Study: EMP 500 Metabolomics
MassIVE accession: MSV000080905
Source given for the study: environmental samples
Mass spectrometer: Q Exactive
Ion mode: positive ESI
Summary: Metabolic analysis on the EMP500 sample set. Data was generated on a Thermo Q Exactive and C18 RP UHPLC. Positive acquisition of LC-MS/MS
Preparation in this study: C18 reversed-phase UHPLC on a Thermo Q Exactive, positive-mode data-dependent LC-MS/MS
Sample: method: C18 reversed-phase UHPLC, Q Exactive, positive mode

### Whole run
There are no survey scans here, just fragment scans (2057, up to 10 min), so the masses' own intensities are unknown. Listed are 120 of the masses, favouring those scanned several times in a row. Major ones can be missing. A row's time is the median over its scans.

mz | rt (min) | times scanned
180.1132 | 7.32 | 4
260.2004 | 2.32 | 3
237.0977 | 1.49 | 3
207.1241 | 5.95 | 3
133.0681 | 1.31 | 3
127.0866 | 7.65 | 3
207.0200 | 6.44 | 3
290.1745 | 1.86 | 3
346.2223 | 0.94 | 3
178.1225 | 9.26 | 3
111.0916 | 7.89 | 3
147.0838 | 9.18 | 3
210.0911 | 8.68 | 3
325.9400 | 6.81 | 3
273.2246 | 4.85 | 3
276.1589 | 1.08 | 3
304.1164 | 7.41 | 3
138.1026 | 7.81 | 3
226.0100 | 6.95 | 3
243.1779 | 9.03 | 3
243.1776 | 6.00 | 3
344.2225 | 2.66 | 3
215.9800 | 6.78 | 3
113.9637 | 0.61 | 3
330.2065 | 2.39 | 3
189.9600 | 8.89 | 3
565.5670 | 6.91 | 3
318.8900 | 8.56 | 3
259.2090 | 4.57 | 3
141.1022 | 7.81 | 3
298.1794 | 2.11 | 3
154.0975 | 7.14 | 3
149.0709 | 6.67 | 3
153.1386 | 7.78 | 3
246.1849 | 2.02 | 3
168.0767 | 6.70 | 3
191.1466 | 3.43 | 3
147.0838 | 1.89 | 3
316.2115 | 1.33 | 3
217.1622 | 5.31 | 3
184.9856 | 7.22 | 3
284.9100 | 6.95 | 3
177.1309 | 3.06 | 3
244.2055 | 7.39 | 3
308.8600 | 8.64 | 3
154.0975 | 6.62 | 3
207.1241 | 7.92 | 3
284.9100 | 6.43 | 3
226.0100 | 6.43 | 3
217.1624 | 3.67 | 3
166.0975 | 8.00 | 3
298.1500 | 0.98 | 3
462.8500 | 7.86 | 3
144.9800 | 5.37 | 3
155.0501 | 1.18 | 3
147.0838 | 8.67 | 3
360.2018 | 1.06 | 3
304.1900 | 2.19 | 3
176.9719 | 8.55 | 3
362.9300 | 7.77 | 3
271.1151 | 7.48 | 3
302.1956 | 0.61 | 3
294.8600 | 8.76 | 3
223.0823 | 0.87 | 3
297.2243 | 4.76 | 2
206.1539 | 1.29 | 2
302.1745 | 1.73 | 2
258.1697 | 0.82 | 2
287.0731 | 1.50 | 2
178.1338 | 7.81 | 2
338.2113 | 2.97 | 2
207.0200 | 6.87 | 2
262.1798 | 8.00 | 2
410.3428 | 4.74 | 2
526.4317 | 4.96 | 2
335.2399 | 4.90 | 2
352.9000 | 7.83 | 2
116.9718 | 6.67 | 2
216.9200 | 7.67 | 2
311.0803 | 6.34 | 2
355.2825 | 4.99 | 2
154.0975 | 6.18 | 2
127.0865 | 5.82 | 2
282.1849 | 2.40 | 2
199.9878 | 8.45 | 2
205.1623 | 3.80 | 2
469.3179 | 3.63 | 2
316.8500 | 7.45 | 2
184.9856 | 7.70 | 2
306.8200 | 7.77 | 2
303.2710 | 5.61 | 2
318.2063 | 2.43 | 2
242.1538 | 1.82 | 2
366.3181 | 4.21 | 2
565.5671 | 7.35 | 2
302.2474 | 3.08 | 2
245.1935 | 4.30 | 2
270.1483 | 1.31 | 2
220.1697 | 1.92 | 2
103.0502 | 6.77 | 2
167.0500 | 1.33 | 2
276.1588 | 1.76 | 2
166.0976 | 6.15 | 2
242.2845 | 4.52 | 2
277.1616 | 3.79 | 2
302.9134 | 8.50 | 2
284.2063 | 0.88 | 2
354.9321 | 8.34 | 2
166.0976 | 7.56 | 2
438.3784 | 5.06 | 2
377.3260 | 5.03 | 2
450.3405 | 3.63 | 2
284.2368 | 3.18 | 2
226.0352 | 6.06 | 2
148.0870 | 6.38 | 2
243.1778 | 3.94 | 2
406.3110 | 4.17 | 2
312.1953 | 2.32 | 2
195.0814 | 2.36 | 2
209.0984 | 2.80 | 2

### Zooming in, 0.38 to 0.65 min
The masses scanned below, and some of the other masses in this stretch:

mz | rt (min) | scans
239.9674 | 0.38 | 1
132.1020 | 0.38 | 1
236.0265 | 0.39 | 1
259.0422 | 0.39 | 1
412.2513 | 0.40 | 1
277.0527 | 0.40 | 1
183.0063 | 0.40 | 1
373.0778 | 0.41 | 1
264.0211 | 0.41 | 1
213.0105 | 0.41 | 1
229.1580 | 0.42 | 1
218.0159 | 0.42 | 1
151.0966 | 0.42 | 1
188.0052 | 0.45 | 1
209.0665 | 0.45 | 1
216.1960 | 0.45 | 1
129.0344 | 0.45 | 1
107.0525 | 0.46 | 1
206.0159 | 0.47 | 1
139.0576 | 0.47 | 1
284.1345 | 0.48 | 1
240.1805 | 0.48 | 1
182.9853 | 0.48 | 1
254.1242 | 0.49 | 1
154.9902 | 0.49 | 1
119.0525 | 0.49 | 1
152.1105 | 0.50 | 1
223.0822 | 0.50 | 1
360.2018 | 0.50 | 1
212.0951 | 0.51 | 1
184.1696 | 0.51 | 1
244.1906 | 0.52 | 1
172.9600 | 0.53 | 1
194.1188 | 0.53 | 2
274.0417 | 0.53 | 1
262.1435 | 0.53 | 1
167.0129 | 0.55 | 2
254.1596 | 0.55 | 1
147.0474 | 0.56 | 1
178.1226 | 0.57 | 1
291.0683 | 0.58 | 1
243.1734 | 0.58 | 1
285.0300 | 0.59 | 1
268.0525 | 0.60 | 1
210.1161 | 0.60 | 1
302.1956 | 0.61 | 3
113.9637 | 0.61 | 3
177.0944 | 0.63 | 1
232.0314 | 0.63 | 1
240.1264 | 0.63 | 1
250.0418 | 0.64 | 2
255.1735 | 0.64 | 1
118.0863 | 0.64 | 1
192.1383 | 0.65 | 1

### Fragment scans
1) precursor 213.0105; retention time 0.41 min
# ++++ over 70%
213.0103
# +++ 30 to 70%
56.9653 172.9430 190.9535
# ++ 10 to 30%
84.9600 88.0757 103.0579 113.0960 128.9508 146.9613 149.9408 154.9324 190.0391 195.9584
Likely inorganic or metal-containing ion. Estimated probability 0.80.

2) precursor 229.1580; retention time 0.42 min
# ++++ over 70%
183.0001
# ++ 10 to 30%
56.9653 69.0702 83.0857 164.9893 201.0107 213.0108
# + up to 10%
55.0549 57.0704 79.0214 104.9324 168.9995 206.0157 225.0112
Small ions: 83.0857 C6H11+, 69.0702 C5H9+, 57.0704 C4H9+, 55.0549 C4H7+. No formula scored well. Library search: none.

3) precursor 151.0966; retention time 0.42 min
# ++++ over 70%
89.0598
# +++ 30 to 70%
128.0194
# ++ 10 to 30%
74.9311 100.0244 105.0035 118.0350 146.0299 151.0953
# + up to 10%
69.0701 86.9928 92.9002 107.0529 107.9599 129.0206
Likely formula C6H14O4 ([M+H]+, ion C6H15O4+). Much of the strong signal is not assigned to this ion.

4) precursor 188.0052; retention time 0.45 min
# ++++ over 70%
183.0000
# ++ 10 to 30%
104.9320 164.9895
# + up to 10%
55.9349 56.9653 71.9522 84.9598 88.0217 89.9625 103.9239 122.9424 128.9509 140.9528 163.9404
Likely inorganic or metal-containing ion. Estimated probability 0.80.

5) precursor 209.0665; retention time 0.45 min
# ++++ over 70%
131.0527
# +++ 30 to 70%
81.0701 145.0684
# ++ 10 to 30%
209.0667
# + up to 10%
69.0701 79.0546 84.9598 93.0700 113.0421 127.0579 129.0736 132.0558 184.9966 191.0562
Best ion formula, uncertain: C8H17O2S2+. Estimated probability 0.67.
Peak formulas, by exact mass: 81.0701 C6H9+; 113.0421 C6H9S+; 131.0527 C6H11OS+ (loss of C2H6OS); 145.0684 C7H13OS+ (loss of CH4OS); 209.0667 precursor
Possible structures for C8H16O2S2 [M+H]+ (probability): C[S+]([O-])C=CCCCC[S+](C)[O-] (in silico), p=0.12; other, p=0.88

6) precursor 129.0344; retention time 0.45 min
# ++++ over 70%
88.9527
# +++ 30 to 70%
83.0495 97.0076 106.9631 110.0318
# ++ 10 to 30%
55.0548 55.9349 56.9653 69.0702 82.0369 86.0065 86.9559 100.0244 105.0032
Neutral losses: CH4O to 97.0076. Small ions: 55.0548 C4H7+. No formula scored well. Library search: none.

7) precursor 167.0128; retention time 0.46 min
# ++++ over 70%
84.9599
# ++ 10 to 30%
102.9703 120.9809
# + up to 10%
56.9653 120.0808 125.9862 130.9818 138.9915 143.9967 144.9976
Likely inorganic or metal-containing ion. Estimated probability 0.80.

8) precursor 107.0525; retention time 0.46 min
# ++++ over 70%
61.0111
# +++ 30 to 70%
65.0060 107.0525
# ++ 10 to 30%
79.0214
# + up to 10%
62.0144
Likely formula C4H10OS ([M+H]+, ion C4H11OS+). Estimated probability 0.97.
Peak formulas, by exact mass: 61.0111 C2H5S+ (loss of C2H6O); 65.0060 CH5OS+ (loss of C3H6); 79.0214 C2H7OS+ (loss of C2H4); 107.0525 precursor
Possible structures for C4H10OS [M+H]+ (probability): Diethyl sulfoxide, CCS(=O)CC, p=0.17; C=[SH](=O)CCC, p=0.04; other, p=0.79

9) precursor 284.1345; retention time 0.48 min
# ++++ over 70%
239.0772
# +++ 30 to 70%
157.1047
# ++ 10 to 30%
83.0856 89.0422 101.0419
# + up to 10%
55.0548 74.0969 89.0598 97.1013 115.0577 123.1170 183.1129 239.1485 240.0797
Neutral losses: C2H7N to 239.0772. Small ions: 89.0598 C4H9O2+, 83.0856 C6H11+, 55.0548 C4H7+. No formula scored well. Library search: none.

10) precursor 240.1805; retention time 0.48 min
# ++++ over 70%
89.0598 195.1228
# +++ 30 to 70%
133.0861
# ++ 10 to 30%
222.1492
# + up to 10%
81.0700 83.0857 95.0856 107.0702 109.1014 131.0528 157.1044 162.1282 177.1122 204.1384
Tentatively 3,6,9,12-Tetraoxatetradecan-1-ol, CCOCCOCCOCCOCCO (C10H22O5, [M+NH4]+). Estimated probability 0.70. Likely class: Organooxygen compounds.
Peak formulas, by exact mass: 81.0700 C6H9+; 83.0857 C6H11+; 89.0598 C4H9O2+; 95.0856 C7H11+; 107.0702 C4H11O3+; 109.1014 C8H13+; 177.1122 C8H17O4+; 195.1228 C8H19O5+ (loss of C2H7N)
Possible structures for C10H22O5 [M+NH4]+ (probability): 3,6,9,12-Tetraoxatetradecan-1-ol, CCOCCOCCOCCOCCO, p=0.70; other, p=0.30

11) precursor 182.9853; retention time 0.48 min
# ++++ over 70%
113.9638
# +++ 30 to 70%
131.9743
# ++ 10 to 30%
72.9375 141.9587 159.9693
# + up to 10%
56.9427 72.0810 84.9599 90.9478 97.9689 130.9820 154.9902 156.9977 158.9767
Likely inorganic or metal-containing ion. Estimated probability 0.80.

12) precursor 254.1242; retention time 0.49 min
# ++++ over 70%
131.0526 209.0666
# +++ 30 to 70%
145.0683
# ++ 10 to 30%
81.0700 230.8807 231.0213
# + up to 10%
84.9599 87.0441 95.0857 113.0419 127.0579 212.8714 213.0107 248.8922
Neutral losses: C2H7N to 209.0666. Small ions: 87.0441 C4H7O2+. No formula scored well. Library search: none.

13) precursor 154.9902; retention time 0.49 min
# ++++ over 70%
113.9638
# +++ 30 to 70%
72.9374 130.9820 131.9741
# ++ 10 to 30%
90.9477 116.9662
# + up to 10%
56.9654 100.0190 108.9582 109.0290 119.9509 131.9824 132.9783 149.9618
Likely inorganic or metal-containing ion. Estimated probability 0.80.

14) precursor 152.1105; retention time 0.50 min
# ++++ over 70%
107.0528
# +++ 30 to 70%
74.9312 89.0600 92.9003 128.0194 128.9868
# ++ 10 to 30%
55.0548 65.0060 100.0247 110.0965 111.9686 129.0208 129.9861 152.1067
Best ion formula, uncertain: C6H18NOS+. Much of the strong signal is not assigned to this ion.

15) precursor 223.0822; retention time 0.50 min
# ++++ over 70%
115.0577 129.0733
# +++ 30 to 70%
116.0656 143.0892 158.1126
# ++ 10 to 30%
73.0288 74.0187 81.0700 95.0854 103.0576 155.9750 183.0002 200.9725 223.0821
Best ion formula, uncertain: C8H15O7+. A better scan would help confirm this. Much of the strong signal is not assigned to this ion.

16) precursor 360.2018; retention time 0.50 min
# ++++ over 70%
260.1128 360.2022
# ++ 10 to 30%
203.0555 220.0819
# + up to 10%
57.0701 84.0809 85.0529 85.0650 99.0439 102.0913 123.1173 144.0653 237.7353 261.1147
Likely formula C17H29NO7 ([M+H]+, ion C17H30NO7+). A better scan would help confirm this. Estimated probability 0.86.
Peak formulas, by exact mass: 85.0650 C5H9O+; 99.0439 C5H7O2+; 203.0555 C8H11O6+; 220.0819 C8H14NO6+; 260.1128 C11H18NO6+; 360.2022 precursor
Possible structures for C17H29NO7 [M+H]+ (probability): CC1(C)CC(OC(=O)CC(CC(=O)O)C(=O)O)CC(C)(C)N1CCO (in silico), p=0.11; other, p=0.89

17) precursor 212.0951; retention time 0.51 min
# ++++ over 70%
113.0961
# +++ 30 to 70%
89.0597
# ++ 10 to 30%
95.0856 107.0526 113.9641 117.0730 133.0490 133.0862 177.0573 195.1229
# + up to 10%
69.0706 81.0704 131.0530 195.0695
Best ion formula, uncertain: C7H18NO4S+. Estimated probability 0.81.
Peak formulas, by exact mass: 69.0706 C5H9+; 81.0704 C6H9+; 89.0597 C4H9O2+; 95.0856 C7H11+; 107.0526 C4H11OS+; 113.0961 C7H13O+; 117.0730 C6H13S+ (loss of CH5NO4); 131.0530 C6H11OS+; 133.0490 C5H9O4+; 133.0862 C6H13O3+ (loss of CH5NOS); 177.0573 C7H13O3S+ (loss of H2O + NH3); 195.0695 C7H15O4S+ (loss of NH3)

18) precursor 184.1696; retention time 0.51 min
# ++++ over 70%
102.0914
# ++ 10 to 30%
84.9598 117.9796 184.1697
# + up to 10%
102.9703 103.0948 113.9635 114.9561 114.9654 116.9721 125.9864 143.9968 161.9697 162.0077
Likely formula C11H21NO ([M+H]+, ion C11H22NO+). Estimated probability 0.81.
Peak formulas, by exact mass: 102.0914 C5H12NO+ (loss of C6H10); 184.1697 precursor

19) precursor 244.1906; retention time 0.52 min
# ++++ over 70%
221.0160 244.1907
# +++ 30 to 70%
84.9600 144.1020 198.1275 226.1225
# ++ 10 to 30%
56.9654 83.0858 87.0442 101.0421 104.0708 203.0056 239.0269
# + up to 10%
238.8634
The ion is C13H26NO3+. A better scan would help confirm this.

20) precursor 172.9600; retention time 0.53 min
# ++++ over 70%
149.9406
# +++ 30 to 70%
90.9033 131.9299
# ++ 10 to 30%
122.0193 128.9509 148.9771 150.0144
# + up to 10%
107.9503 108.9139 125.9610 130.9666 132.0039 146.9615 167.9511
Likely inorganic or metal-containing ion. Estimated probability 0.80.

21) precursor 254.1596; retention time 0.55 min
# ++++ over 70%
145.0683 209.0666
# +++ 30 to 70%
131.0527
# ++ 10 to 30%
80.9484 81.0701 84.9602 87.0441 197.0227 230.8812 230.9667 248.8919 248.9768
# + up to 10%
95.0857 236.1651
Best ion formula, uncertain: C10H24NO6+. A better scan would help confirm this. Much of the strong signal is not assigned to this ion.

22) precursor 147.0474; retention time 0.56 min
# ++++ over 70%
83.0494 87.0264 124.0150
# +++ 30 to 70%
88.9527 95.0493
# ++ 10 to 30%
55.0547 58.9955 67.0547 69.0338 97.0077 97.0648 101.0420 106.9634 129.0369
Likely formula C6H10O2S ([M+H]+, ion C6H11O2S+). Estimated probability 0.85.
Peak formulas, by exact mass: 55.0547 C4H7+ (loss of C2H4O2S); 58.9955 C2H3S+ (loss of C4H8O2); 67.0547 C5H7+ (loss of CH4O2S); 69.0338 C4H5O+ (loss of C2H6OS); 83.0494 C5H7O+ (loss of CH4OS); 87.0264 C4H7S+ (loss of C2H4O2); 95.0493 C6H7O+; 97.0648 C6H9O+ (loss of H2OS); 101.0420 C5H9S+ (loss of CH2O2); 129.0369 C6H9OS+ (loss of H2O)

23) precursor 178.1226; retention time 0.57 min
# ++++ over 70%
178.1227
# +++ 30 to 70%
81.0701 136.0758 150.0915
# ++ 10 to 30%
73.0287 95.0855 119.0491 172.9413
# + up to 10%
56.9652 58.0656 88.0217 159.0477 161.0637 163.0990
Likely formula C11H15NO ([M+H]+, ion C11H16NO+). Estimated probability 0.85.
Peak formulas, by exact mass: 58.0656 C3H8N+; 81.0701 C6H9+ (loss of C5H7NO); 95.0855 C7H11+ (loss of C4H5NO); 119.0491 C8H7O+ (loss of C3H9N); 136.0758 C8H10NO+ (loss of C3H6); 150.0915 C9H12NO+ (loss of C2H4); 163.0990 C10H13NO+•; 178.1227 precursor

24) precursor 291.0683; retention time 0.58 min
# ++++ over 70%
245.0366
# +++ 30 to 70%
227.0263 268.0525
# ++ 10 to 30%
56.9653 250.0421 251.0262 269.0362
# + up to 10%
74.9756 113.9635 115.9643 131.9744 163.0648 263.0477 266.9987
Likely metal adduct ion. Estimated probability 0.56.

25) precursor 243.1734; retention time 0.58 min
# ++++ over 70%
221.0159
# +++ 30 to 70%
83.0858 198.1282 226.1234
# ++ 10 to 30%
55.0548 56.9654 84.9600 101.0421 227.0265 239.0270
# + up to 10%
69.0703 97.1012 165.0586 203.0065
Small ions: 97.1012 C7H13+, 83.0858 C6H11+, 69.0703 C5H9+, 55.0548 C4H7+. No formula scored well. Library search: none.

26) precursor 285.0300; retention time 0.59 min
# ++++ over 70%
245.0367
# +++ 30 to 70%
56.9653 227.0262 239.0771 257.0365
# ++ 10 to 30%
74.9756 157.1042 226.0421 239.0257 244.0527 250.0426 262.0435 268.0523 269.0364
Neutral losses: CO to 257.0365, CH2O2 to 239.0257. No formula scored well. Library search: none.

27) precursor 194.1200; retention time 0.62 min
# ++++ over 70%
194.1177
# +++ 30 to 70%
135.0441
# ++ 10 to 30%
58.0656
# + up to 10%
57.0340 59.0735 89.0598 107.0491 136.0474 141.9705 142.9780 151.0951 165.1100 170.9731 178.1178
Likely formula C11H15NO2 ([M+H]+, ion C11H16NO2+). Estimated probability 0.83.
Peak formulas, by exact mass: 57.0340 C3H5O+; 58.0656 C3H8N+; 135.0441 C8H7O2+ (loss of C3H9N); 194.1177 precursor
Possible structures for C11H15NO2 [M+H]+ (probability): Butyl 4-aminobenzoate, CCCCOC(=O)c1ccc(N)cc1, p=0.20; pentyl pyridine-4-carboxylate, CCCCCOC(=O)c1ccncc1, p=0.04; other, p=0.76

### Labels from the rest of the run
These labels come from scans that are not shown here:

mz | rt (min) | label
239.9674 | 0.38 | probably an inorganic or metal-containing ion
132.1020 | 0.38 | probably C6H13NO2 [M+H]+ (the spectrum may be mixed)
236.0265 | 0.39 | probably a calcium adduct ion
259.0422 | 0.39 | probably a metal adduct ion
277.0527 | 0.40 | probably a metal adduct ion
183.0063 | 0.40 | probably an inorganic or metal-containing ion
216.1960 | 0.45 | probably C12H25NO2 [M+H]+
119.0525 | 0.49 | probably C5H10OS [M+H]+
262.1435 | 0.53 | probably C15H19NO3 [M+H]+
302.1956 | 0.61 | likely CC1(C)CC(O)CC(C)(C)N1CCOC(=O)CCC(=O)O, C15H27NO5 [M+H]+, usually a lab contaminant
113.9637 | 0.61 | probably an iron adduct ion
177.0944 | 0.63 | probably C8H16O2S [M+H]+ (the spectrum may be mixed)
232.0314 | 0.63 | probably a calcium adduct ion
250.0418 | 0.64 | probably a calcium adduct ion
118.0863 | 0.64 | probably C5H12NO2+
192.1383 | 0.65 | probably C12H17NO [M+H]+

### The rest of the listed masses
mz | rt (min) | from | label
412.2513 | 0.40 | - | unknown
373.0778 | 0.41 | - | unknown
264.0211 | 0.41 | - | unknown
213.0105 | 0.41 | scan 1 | probably an inorganic or metal-containing ion
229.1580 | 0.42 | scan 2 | unknown
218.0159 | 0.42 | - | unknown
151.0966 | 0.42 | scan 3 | probably C6H14O4 [M+H]+ (the spectrum may be mixed)
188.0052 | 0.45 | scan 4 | probably an inorganic or metal-containing ion
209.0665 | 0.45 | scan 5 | tentatively C8H17O2S2+
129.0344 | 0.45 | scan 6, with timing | probably [M+Na]+ of the molecule that gives 107.0525 (C4H10OS)
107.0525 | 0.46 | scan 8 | probably C4H10OS [M+H]+
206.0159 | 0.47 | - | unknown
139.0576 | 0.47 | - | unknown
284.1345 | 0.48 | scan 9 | unknown
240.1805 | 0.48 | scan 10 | tentatively 3,6,9,12-Tetraoxatetradecan-1-ol, C10H22O5 [M+NH4]+, usually a lab contaminant
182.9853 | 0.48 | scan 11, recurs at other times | probably an inorganic or metal-containing ion (perhaps background, or a peak's tail)
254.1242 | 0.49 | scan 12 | unknown
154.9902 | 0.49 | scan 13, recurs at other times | probably an inorganic or metal-containing ion (perhaps background, or a peak's tail)
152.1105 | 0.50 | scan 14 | tentatively C6H18NOS+ (the spectrum may be mixed)
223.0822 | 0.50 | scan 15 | tentatively C8H15O7+ (the spectrum may be mixed)
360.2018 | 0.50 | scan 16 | probably C17H29NO7 [M+H]+
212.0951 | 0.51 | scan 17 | tentatively C7H18NO4S+
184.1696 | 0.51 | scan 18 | probably C11H21NO [M+H]+
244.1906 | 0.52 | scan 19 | probably C13H26NO3+
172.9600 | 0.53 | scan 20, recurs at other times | probably an inorganic or metal-containing ion (perhaps background, or a peak's tail)
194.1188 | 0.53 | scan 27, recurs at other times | probably C11H15NO2 [M+H]+ (perhaps background, or a peak's tail)
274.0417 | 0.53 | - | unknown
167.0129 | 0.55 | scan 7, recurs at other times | probably an inorganic or metal-containing ion (perhaps background, or a peak's tail)
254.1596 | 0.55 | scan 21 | tentatively C10H24NO6+ (the spectrum may be mixed)
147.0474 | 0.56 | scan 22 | probably C6H10O2S [M+H]+
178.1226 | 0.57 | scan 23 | probably C11H15NO [M+H]+
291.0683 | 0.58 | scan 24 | probably a metal adduct ion
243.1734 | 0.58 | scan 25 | unknown
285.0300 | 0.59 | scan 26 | unknown
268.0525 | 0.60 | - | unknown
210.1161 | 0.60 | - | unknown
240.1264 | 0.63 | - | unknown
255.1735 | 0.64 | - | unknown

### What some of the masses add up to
- At 0.46 min, 2 masses probably come from one molecule, C4H10OS: 107.0525 [M+H]+ and 129.0344 [M+Na]+.